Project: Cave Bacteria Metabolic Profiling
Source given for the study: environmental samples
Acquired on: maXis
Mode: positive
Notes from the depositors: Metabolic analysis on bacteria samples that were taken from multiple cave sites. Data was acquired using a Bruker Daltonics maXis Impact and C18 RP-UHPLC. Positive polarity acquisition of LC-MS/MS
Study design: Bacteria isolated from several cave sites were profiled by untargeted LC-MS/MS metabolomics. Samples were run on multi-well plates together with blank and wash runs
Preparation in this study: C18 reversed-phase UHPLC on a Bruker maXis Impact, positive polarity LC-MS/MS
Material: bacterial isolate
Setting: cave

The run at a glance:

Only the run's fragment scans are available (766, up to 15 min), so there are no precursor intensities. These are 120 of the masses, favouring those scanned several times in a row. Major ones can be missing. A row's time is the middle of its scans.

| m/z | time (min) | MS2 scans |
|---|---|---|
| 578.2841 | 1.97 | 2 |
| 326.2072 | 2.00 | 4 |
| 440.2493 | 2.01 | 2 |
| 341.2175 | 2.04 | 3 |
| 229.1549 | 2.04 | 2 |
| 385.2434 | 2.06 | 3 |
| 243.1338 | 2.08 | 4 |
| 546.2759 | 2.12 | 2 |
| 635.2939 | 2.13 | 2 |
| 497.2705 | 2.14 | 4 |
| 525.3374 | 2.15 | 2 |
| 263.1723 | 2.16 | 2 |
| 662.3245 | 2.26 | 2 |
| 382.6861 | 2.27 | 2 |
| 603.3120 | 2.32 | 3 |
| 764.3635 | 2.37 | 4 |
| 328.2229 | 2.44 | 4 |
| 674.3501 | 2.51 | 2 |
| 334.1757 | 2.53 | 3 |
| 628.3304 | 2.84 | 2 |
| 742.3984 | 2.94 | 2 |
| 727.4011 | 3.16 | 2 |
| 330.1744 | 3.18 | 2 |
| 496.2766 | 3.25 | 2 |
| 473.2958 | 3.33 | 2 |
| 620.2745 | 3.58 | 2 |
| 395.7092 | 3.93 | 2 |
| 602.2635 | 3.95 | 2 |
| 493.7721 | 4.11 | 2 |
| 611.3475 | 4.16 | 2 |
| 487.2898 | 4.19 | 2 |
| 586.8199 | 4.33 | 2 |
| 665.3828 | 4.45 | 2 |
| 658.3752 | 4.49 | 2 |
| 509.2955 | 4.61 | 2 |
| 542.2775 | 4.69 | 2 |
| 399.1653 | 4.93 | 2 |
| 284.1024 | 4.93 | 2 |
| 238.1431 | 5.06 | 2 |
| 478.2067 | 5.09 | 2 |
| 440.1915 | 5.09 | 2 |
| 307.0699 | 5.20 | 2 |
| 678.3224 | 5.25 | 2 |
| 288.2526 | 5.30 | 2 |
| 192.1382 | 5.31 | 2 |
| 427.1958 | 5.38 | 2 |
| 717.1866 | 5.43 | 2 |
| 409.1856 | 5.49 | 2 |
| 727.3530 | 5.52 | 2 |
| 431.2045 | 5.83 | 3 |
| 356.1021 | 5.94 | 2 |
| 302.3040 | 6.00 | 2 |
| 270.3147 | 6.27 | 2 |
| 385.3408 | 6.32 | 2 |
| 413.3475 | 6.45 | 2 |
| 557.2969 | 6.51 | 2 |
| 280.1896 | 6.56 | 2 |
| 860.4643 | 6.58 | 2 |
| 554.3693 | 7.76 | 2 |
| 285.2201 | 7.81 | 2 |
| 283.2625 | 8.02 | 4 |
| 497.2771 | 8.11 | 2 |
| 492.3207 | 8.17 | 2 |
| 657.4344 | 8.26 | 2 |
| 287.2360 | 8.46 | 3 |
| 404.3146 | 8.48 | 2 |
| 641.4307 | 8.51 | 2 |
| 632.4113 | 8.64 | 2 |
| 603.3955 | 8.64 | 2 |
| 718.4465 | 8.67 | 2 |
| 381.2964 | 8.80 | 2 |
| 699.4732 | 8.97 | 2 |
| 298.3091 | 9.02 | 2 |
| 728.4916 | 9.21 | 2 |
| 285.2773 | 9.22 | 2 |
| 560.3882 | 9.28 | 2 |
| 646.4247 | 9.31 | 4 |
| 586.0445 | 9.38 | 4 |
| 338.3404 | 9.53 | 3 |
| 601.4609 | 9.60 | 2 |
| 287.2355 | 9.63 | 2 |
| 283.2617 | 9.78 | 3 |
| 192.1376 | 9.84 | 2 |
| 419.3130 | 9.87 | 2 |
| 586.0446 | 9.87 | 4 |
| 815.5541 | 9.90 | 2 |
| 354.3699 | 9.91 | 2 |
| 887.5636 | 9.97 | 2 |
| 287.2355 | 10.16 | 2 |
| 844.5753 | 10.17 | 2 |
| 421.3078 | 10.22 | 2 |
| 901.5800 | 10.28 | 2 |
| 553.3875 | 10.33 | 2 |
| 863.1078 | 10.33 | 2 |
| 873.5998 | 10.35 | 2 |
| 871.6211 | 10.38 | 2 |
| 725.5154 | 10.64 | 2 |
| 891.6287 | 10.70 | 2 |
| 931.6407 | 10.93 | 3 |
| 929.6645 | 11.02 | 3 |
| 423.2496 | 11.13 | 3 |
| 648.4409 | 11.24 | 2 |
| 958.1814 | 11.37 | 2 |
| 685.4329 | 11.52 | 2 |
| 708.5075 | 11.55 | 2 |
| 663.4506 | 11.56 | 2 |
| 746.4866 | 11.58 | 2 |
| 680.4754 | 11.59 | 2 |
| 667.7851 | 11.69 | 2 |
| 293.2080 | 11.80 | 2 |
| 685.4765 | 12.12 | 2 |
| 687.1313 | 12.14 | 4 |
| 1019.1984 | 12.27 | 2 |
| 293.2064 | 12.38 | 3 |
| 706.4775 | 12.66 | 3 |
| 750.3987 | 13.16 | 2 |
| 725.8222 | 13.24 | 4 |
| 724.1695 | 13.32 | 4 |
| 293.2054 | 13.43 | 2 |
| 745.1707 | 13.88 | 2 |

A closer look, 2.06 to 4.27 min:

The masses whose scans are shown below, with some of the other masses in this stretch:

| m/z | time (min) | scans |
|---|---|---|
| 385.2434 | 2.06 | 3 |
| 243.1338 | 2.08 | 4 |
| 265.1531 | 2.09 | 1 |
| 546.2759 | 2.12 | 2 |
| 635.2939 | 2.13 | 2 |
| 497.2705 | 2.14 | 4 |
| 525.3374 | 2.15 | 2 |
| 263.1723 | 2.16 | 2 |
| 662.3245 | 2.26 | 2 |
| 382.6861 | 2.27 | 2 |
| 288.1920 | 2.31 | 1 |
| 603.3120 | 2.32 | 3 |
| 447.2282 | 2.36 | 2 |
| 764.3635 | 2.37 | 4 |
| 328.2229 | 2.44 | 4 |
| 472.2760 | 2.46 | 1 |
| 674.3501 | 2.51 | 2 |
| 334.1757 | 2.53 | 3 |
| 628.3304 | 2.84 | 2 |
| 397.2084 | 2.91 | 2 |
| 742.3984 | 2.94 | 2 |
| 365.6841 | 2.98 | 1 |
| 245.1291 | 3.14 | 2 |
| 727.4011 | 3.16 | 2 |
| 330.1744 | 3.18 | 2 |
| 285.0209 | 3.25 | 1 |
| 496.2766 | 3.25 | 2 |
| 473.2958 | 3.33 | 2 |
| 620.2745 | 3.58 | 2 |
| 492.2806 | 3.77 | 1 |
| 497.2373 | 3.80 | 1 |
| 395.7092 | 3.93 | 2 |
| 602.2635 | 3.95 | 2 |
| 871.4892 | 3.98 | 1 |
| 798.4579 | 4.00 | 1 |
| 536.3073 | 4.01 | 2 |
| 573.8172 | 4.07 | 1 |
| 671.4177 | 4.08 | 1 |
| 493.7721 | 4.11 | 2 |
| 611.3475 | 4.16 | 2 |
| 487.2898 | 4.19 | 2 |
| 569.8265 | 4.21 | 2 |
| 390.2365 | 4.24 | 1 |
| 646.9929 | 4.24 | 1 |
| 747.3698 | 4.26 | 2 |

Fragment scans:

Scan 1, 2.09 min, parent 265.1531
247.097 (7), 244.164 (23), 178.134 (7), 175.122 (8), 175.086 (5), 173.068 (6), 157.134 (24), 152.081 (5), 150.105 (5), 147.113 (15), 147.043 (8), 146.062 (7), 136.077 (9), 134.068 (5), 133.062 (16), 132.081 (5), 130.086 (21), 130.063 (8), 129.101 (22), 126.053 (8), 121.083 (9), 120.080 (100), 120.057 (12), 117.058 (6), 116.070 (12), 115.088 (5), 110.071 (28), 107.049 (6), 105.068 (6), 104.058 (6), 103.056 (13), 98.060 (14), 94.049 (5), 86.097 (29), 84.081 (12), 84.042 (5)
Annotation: Ion formula probably C14H21N2O3+. Estimated probability 0.60. Likely class: Carboxylic acids and derivatives.
Peak assignments:
- 84.081 C5H10N+
- 86.097 C5H12N+
- 94.049 C2H8NO3+
- 98.060 C5H8NO+
- 105.068 C3H9N2O2+
- 107.049 C7H7O+
- 115.088 C5H11N2O+
- 116.070 C5H10NO2+
- 120.080 C8H10N+
- 126.053 C6H8NO2+
- 129.101 C6H13N2O+
- 130.086 C6H12NO2+
- 132.081 C9H10N+
- 133.062 C4H9N2O3+
- 136.077 C8H10NO+
- 147.043 C9H7O2+
- 147.113 C6H15N2O2+
- 157.134 C8H17N2O+
- 175.086 C10H11N2O+
- 175.122 C11H15N2+

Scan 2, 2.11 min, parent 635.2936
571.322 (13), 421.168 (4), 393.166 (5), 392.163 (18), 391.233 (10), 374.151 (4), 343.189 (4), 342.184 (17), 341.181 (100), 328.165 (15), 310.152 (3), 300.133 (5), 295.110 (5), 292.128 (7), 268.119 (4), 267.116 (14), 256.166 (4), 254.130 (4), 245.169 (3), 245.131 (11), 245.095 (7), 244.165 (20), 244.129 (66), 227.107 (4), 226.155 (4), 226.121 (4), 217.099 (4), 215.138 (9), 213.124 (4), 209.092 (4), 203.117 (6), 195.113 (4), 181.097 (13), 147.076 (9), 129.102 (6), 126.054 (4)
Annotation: Ion formula probably C29H43N6O8S+. A better scan would help confirm this. Estimated probability 0.72.
Peak assignments:
- 129.102 C6H13N2O+
- 147.076 C5H11N2O3+
- 181.097 C9H13N2O2+
- 195.113 C10H15N2O2+
- 203.117 C12H15N2O+
- 209.092 C10H13N2O3+
- 213.124 C10H17N2O3+
- 215.138 C10H19N2O3+
- 226.155 C11H20N3O2+
- 244.129 C10H18N3O4+
- 244.165 C11H22N3O3+
- 571.322 C29H43N6O6+

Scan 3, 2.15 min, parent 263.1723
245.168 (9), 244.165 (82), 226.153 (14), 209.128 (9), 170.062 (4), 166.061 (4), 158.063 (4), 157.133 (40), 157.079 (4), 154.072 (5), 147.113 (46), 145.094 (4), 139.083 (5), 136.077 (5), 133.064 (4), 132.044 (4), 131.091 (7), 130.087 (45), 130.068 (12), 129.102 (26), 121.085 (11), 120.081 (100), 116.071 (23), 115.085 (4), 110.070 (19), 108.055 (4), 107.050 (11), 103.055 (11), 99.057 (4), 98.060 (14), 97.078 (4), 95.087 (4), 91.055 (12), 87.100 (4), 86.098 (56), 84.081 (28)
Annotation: By mass alone: 116.071 C5H10NO2+, 86.098 C5H12N+, 84.081 C5H10N+. Often a marker: 86.098 (leucine or isoleucine immonium), 84.081 (lysine or pipecolate immonium); isomers are possible.

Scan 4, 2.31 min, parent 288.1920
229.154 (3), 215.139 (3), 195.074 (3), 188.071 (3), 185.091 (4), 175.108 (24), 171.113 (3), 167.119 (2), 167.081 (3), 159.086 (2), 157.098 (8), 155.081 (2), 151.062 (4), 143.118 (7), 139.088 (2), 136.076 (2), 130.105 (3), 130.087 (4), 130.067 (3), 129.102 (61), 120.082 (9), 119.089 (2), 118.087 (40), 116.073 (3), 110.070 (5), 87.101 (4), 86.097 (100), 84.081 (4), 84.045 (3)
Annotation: Ion C13H26N3O4+, likely [M+H]+ of C13H25N3O4; structure open. Estimated probability 0.92. Likely class: Polypeptides.
Peak assignments:
- 86.097 C5H12N+
- 110.070 C5H8N3+
- 118.087 C5H12NO2+
- 120.082 C8H10N+
- 129.102 C6H13N2O+
- 143.118 C7H15N2O+
- 157.098 C7H13N2O2+
- 175.108 C7H15N2O3+
- 185.091 C8H13N2O3+
Chance of each structure for C13H25N3O4 [M+H]+:
- Ile-Gly-Val, CCC(C)C(N)C(=O)NCC(=O)NC(C(=O)O)C(C)C: 13%
- Leu-Gly-Val, CC(C)CC(N)C(=O)NCC(=O)NC(C(=O)O)C(C)C: 11%
- none of these: 76%

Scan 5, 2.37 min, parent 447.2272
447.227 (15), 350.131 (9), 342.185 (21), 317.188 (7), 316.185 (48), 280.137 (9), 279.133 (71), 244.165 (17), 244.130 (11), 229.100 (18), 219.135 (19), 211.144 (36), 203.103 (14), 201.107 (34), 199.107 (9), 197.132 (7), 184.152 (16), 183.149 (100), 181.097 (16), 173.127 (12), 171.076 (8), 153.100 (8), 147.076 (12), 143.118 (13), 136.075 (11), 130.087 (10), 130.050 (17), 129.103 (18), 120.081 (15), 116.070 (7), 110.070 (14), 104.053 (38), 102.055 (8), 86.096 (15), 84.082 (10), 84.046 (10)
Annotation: Ion C19H35N4O6S+, likely [M+H]+ of C19H34N4O6S; structure open. Estimated probability 0.96.
Peak assignments:
- 84.046 C4H6NO+
- 84.082 C5H10N+
- 86.096 C5H12N+
- 102.055 C4H8NO2+
- 104.053 C4H10NS+
- 110.070 C5H8N3+
- 116.070 C5H10NO2+
- 120.081 C8H10N+
- 129.103 C6H13N2O+
- 130.050 C5H8NO3+
- 130.087 C6H12NO2+
- 136.075 C8H10NO+
- 143.118 C7H15N2O+
- 147.076 C5H11N2O3+
- 171.076 C7H11N2O3+
- 173.127 C8H17N2O2+
- 181.097 C9H13N2O2+
- 183.149 C10H19N2O+
- 197.132 C15H17+
- 199.107 C9H15N2O3+
- 201.107 C9H17N2OS+
- 203.103 C8H15N2O4+
- 211.144 C11H19N2O2+
- 219.135 C9H19N2O4+
- 244.130 C10H18N3O4+
- 244.165 C11H22N3O3+
- 447.227 C19H35N4O6S+ precursor

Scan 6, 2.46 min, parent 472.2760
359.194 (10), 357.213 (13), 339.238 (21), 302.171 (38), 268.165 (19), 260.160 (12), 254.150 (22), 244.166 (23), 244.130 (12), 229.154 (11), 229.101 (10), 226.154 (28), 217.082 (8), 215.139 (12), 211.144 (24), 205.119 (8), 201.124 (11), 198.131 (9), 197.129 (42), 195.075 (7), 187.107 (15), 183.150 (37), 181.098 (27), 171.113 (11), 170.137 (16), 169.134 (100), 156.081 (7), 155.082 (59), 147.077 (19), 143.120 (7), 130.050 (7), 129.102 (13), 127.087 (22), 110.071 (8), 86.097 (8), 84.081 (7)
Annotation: Ion C21H38N5O7+, likely [M+H]+ of C21H37N5O7; structure open. Estimated probability 0.96.
Peak assignments:
- 84.081 C5H10N+
- 86.097 C5H12N+
- 110.071 C5H8N3+
- 127.087 C6H11N2O+
- 129.102 C6H13N2O+
- 130.050 C5H8NO3+
- 143.120 C7H15N2O+
- 147.077 C5H11N2O3+
- 155.082 C7H11N2O2+
- 156.081 C11H10N+
- 169.134 C9H17N2O+
- 171.113 C8H15N2O2+
- 181.098 C9H13N2O2+
- 183.150 C10H19N2O+
- 187.107 C8H15N2O3+
- 197.129 C10H17N2O2+
- 201.124 C9H17N2O3+
- 205.119 C8H17N2O4+
- 211.144 C11H19N2O2+
- 215.139 C10H19N2O3+
- 217.082 C8H13N2O5+
- 226.154 C11H20N3O2+
- 229.154 C11H21N2O3+
- 244.130 C10H18N3O4+
- 244.166 C11H22N3O3+
- 254.150 C12H20N3O3+
- 260.160 C11H22N3O4+
- 268.165 C13H22N3O3+
- 357.213 C16H29N4O5+
Chance of each structure for C21H37N5O7 [M+H]+:
- CC(C)CC(N)C(=O)NCC(=O)N1CCCC1C(=O)NC(C(=O)NC(CO)C(=O)O)C(C)C (in silico): 5%
- CCC(C)C(N)C(=O)NCC(=O)N1CCCC1C(=O)NC(C(=O)NC(CO)C(=O)O)C(C)C (in silico): 5%
- none of these: 90%

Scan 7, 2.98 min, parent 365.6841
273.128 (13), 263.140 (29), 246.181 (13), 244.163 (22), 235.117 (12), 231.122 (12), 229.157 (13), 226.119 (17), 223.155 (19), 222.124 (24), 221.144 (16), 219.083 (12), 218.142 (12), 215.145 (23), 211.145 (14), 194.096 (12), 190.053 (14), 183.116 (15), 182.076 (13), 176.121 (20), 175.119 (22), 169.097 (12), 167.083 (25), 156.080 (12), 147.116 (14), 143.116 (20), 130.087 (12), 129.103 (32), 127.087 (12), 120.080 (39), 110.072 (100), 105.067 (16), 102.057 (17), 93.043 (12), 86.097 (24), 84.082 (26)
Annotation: By mass alone: 102.057 C4H8NO2+, 86.097 C5H12N+, 84.082 C5H10N+. Often a marker: 86.097 (leucine or isoleucine immonium), 84.082 (lysine or pipecolate immonium); isomers are possible.

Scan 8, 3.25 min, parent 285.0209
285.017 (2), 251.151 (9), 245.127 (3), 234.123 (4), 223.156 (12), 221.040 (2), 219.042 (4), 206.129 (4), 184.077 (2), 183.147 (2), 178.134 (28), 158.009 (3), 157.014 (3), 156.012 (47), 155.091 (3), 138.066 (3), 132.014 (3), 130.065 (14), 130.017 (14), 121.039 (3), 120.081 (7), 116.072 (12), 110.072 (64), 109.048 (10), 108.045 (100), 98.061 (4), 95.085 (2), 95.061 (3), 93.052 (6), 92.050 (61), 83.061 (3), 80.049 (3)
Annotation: [M+H]+ of C10H9ClN4O2S, probably Sulfachloropyridazine, Nc1ccc(S(=O)(=O)Nc2ccc(Cl)nn2)cc1. Estimated probability 0.77.
Peak assignments:
- 92.050 C6H6N+ (*c1ccc(N)cc1)
- 108.045 C6H6NO+
- 110.072 C5H8N3+
- 120.081 C8H10N+
- 130.017 C4H5ClN3+ (*Nc1ccc(Cl)nn1)
- 130.065 C9H8N+
- 156.012 C6H6NO2S+ (*S(=O)(=O)c1ccc(N)cc1)
Chance of each structure for C10H9ClN4O2S [M+H]+:
- Sulfachloropyridazine, Nc1ccc(S(=O)(=O)Nc2ccc(Cl)nn2)cc1: 77%
- Sulfaclozine, Nc1ccc(S(=O)(=O)Nc2cncc(Cl)n2)cc1: 8%
- none of these: 15%

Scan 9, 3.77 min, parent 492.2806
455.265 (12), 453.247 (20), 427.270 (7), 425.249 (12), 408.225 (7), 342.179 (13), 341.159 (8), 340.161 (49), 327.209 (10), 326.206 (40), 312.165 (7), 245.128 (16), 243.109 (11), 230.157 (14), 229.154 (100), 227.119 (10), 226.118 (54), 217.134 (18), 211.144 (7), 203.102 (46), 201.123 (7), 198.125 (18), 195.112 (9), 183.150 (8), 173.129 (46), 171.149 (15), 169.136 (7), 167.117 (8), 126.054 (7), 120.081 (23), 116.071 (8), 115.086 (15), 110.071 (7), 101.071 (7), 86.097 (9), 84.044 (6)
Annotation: By mass alone: 116.071 C5H10NO2+, 115.086 C5H11N2O+, 101.071 C4H9N2O+, 86.097 C5H12N+.

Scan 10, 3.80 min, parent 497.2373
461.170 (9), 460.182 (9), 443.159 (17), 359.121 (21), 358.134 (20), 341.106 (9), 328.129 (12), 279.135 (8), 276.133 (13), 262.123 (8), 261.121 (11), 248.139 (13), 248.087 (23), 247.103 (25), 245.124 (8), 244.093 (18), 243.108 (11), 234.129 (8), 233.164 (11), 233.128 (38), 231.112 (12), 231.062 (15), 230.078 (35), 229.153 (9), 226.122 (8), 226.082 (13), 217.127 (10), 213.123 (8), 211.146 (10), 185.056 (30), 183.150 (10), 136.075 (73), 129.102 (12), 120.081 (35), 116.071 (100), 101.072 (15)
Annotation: By mass alone: 116.071 C5H10NO2+, 101.072 C4H9N2O+.

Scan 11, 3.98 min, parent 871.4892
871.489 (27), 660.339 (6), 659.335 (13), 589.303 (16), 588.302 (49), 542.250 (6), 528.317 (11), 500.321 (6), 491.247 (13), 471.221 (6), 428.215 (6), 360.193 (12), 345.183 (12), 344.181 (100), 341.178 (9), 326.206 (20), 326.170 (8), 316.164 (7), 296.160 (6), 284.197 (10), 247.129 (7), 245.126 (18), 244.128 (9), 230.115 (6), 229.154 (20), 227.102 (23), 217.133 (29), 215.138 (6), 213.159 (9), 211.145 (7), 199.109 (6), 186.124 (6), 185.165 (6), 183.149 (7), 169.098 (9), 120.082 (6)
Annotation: Ion C43H67N8O11+, likely [M+H]+ of C43H66N8O11; structure open. Estimated probability 0.74.
Peak assignments:
- 120.082 C8H10N+
- 169.098 C8H13N2O2+
- 183.149 C10H19N2O+
- 185.165 C10H21N2O+
- 186.124 C8H16N3O2+
- 199.109 C9H15N2O3+
- 211.145 C11H19N2O2+
- 217.133 C13H17N2O+
- 284.197 C14H26N3O3+
- 871.489 C43H67N8O11+ precursor

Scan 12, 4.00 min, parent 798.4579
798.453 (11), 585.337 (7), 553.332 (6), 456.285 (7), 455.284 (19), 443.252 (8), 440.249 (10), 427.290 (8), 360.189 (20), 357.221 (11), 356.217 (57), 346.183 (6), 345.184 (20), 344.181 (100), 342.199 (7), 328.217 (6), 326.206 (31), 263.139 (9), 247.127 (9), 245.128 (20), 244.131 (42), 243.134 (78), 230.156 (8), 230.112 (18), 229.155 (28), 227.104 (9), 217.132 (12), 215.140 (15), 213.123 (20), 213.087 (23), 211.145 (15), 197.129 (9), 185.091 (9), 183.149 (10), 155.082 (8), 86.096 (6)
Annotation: Ion C37H64N7O12+, likely [M+H]+ of C37H63N7O12; structure open. Estimated probability 0.87.
Peak assignments:
- 86.096 C5H12N+
- 155.082 C7H11N2O2+
- 183.149 C10H19N2O+
- 185.091 C8H13N2O3+
- 197.129 C10H17N2O2+
- 211.145 C11H19N2O2+
- 213.123 C10H17N2O3+
- 215.140 C10H19N2O3+
- 229.155 C11H21N2O3+
- 247.127 C10H19N2O5+
- 263.139 C14H19N2O3+
- 798.453 C37H64N7O12+ precursor

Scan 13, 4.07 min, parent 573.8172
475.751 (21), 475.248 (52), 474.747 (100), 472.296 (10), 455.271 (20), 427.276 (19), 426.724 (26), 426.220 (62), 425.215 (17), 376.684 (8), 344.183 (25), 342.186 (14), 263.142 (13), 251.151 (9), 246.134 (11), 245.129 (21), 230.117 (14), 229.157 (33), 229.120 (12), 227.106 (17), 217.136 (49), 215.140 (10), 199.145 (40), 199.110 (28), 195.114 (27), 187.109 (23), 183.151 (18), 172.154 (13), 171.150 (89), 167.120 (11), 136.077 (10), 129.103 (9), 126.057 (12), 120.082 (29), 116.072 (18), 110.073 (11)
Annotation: By mass alone: 126.057 C6H8NO2+, 116.072 C5H10NO2+.

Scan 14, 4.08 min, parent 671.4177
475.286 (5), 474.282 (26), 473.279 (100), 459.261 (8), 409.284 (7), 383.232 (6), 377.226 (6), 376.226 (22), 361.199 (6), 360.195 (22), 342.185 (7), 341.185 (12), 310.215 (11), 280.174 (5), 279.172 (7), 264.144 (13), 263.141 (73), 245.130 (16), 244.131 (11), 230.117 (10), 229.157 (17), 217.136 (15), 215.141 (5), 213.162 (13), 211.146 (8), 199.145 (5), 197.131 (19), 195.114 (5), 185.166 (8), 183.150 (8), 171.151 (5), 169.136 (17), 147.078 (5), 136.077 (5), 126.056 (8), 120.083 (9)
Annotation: Ion C35H55N6O7+, likely [M+H]+ of C35H54N6O7; structure open. A better scan would help confirm this. Estimated probability 0.76.
Peak assignments:
- 126.056 C6H8NO2+
- 136.077 C8H10NO+
- 171.151 C9H19N2O+
- 183.150 C10H19N2O+
- 185.166 C10H21N2O+
- 195.114 C10H15N2O2+
- 199.145 C10H19N2O2+
- 217.136 C13H17N2O+
- 230.117 C14H16NO2+
- 473.279 C25H37N4O5+
Chance of each structure for C35H54N6O7 [M+H]+:
- CC(C)CC(NC(=O)C(Cc1ccccc1)NC(=O)C1CCCN1C(=O)C1CCCN1C(=O)C(NC(=O)C(N)C(C)C)C(C)C)C(=O)O: 41%
- CCC(C)C(NC(=O)C(Cc1ccccc1)NC(=O)C1CCCN1C(=O)C1CCCN1C(=O)C(NC(=O)C(N)C(C)C)C(C)C)C(=O)O (in silico): 4%
- none of these: 55%

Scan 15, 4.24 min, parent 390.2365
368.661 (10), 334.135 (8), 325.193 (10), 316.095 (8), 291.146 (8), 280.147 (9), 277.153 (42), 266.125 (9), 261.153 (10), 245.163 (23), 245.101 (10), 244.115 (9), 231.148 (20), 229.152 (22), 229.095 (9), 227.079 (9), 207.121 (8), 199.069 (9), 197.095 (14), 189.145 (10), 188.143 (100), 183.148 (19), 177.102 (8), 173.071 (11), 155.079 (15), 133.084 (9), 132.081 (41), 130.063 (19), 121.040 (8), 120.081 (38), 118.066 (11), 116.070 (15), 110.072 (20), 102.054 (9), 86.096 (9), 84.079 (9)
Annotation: Ion formula probably C21H32N3O4+. A better scan would help confirm this. Estimated probability 0.75.
Peak assignments:
- 84.079 C5H10N+
- 86.096 C5H12N+
- 102.054 C4H8NO2+
- 110.072 C5H8N3+
- 116.070 C5H10NO2+
- 118.066 C8H8N+
- 120.081 C8H10N+
- 121.040 C6H5N2O+
- 132.081 C9H10N+
- 173.071 C10H9N2O+
- 177.102 C10H13N2O+
- 183.148 C10H19N2O+
- 188.143 C13H18N+
- 229.095 C13H13N2O2+
- 229.152 C11H21N2O3+
- 231.148 C14H19N2O+
- 244.115 C18H14N+
- 245.163 C15H21N2O+
- 277.153 C15H21N2O3+
- 325.193 C20H25N2O2+

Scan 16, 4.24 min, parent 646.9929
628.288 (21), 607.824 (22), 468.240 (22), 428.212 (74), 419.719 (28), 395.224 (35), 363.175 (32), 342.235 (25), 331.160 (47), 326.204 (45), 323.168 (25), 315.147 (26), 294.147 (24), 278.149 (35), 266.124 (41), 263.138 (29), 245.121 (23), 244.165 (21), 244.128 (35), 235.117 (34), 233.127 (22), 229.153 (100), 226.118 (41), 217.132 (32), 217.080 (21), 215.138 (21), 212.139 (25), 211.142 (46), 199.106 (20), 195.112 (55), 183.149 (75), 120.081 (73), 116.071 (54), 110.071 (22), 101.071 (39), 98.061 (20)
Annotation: By mass alone: 116.071 C5H10NO2+, 101.071 C4H9N2O+.

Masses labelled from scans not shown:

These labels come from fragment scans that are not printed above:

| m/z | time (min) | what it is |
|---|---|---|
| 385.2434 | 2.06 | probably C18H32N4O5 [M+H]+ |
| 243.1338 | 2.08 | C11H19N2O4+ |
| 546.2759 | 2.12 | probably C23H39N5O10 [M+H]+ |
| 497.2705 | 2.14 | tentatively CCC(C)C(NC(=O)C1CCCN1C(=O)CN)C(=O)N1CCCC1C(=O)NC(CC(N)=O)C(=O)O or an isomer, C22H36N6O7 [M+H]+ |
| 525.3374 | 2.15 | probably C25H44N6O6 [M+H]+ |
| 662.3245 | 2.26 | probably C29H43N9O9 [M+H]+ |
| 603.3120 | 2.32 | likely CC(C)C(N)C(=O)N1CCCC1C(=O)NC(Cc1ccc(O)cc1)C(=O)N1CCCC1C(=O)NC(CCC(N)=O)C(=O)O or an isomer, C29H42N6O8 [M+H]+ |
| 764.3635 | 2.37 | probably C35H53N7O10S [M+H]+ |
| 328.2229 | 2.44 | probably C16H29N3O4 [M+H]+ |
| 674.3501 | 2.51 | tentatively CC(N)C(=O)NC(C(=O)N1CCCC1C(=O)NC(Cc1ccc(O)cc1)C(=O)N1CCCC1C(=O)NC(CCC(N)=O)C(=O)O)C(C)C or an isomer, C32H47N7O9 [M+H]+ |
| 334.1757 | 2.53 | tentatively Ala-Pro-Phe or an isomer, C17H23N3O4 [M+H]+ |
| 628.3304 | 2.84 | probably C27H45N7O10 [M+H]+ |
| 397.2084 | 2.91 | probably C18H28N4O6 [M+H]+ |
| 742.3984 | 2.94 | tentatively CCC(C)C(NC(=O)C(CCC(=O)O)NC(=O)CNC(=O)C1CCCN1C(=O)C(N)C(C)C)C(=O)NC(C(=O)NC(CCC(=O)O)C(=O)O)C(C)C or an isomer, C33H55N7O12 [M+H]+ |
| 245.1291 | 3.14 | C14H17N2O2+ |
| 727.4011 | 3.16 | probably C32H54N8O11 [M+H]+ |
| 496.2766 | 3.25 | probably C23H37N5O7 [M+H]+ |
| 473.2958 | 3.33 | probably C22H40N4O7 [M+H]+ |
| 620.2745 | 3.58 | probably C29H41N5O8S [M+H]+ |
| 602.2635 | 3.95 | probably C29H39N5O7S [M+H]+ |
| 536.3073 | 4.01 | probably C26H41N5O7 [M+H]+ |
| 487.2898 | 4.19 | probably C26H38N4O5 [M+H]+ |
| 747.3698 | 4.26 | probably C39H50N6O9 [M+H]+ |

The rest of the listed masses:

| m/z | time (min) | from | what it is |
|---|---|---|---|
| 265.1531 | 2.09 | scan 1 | tentatively C14H21N2O3+ |
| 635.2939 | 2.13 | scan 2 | tentatively C29H43N6O8S+ |
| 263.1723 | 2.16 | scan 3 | unknown |
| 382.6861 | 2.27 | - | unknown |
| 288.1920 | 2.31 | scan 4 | probably C13H25N3O4 [M+H]+ |
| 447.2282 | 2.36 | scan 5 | probably C19H34N4O6S [M+H]+ |
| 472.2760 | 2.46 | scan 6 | probably C21H37N5O7 [M+H]+ |
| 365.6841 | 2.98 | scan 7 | unknown |
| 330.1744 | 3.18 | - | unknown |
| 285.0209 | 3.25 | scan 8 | likely Sulfachloropyridazine, C10H9ClN4O2S [M+H]+, often an added standard |
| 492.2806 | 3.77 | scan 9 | unknown |
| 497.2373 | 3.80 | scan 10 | unknown |
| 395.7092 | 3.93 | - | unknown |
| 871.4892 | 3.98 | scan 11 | probably C43H66N8O11 [M+H]+ |
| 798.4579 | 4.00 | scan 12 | probably C37H63N7O12 [M+H]+ |
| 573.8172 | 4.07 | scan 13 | unknown |
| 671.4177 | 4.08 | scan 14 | probably C35H54N6O7 [M+H]+ |
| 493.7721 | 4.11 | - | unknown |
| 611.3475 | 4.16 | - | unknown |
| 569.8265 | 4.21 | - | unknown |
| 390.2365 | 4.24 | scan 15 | tentatively C21H32N3O4+ |
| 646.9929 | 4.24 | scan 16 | unknown |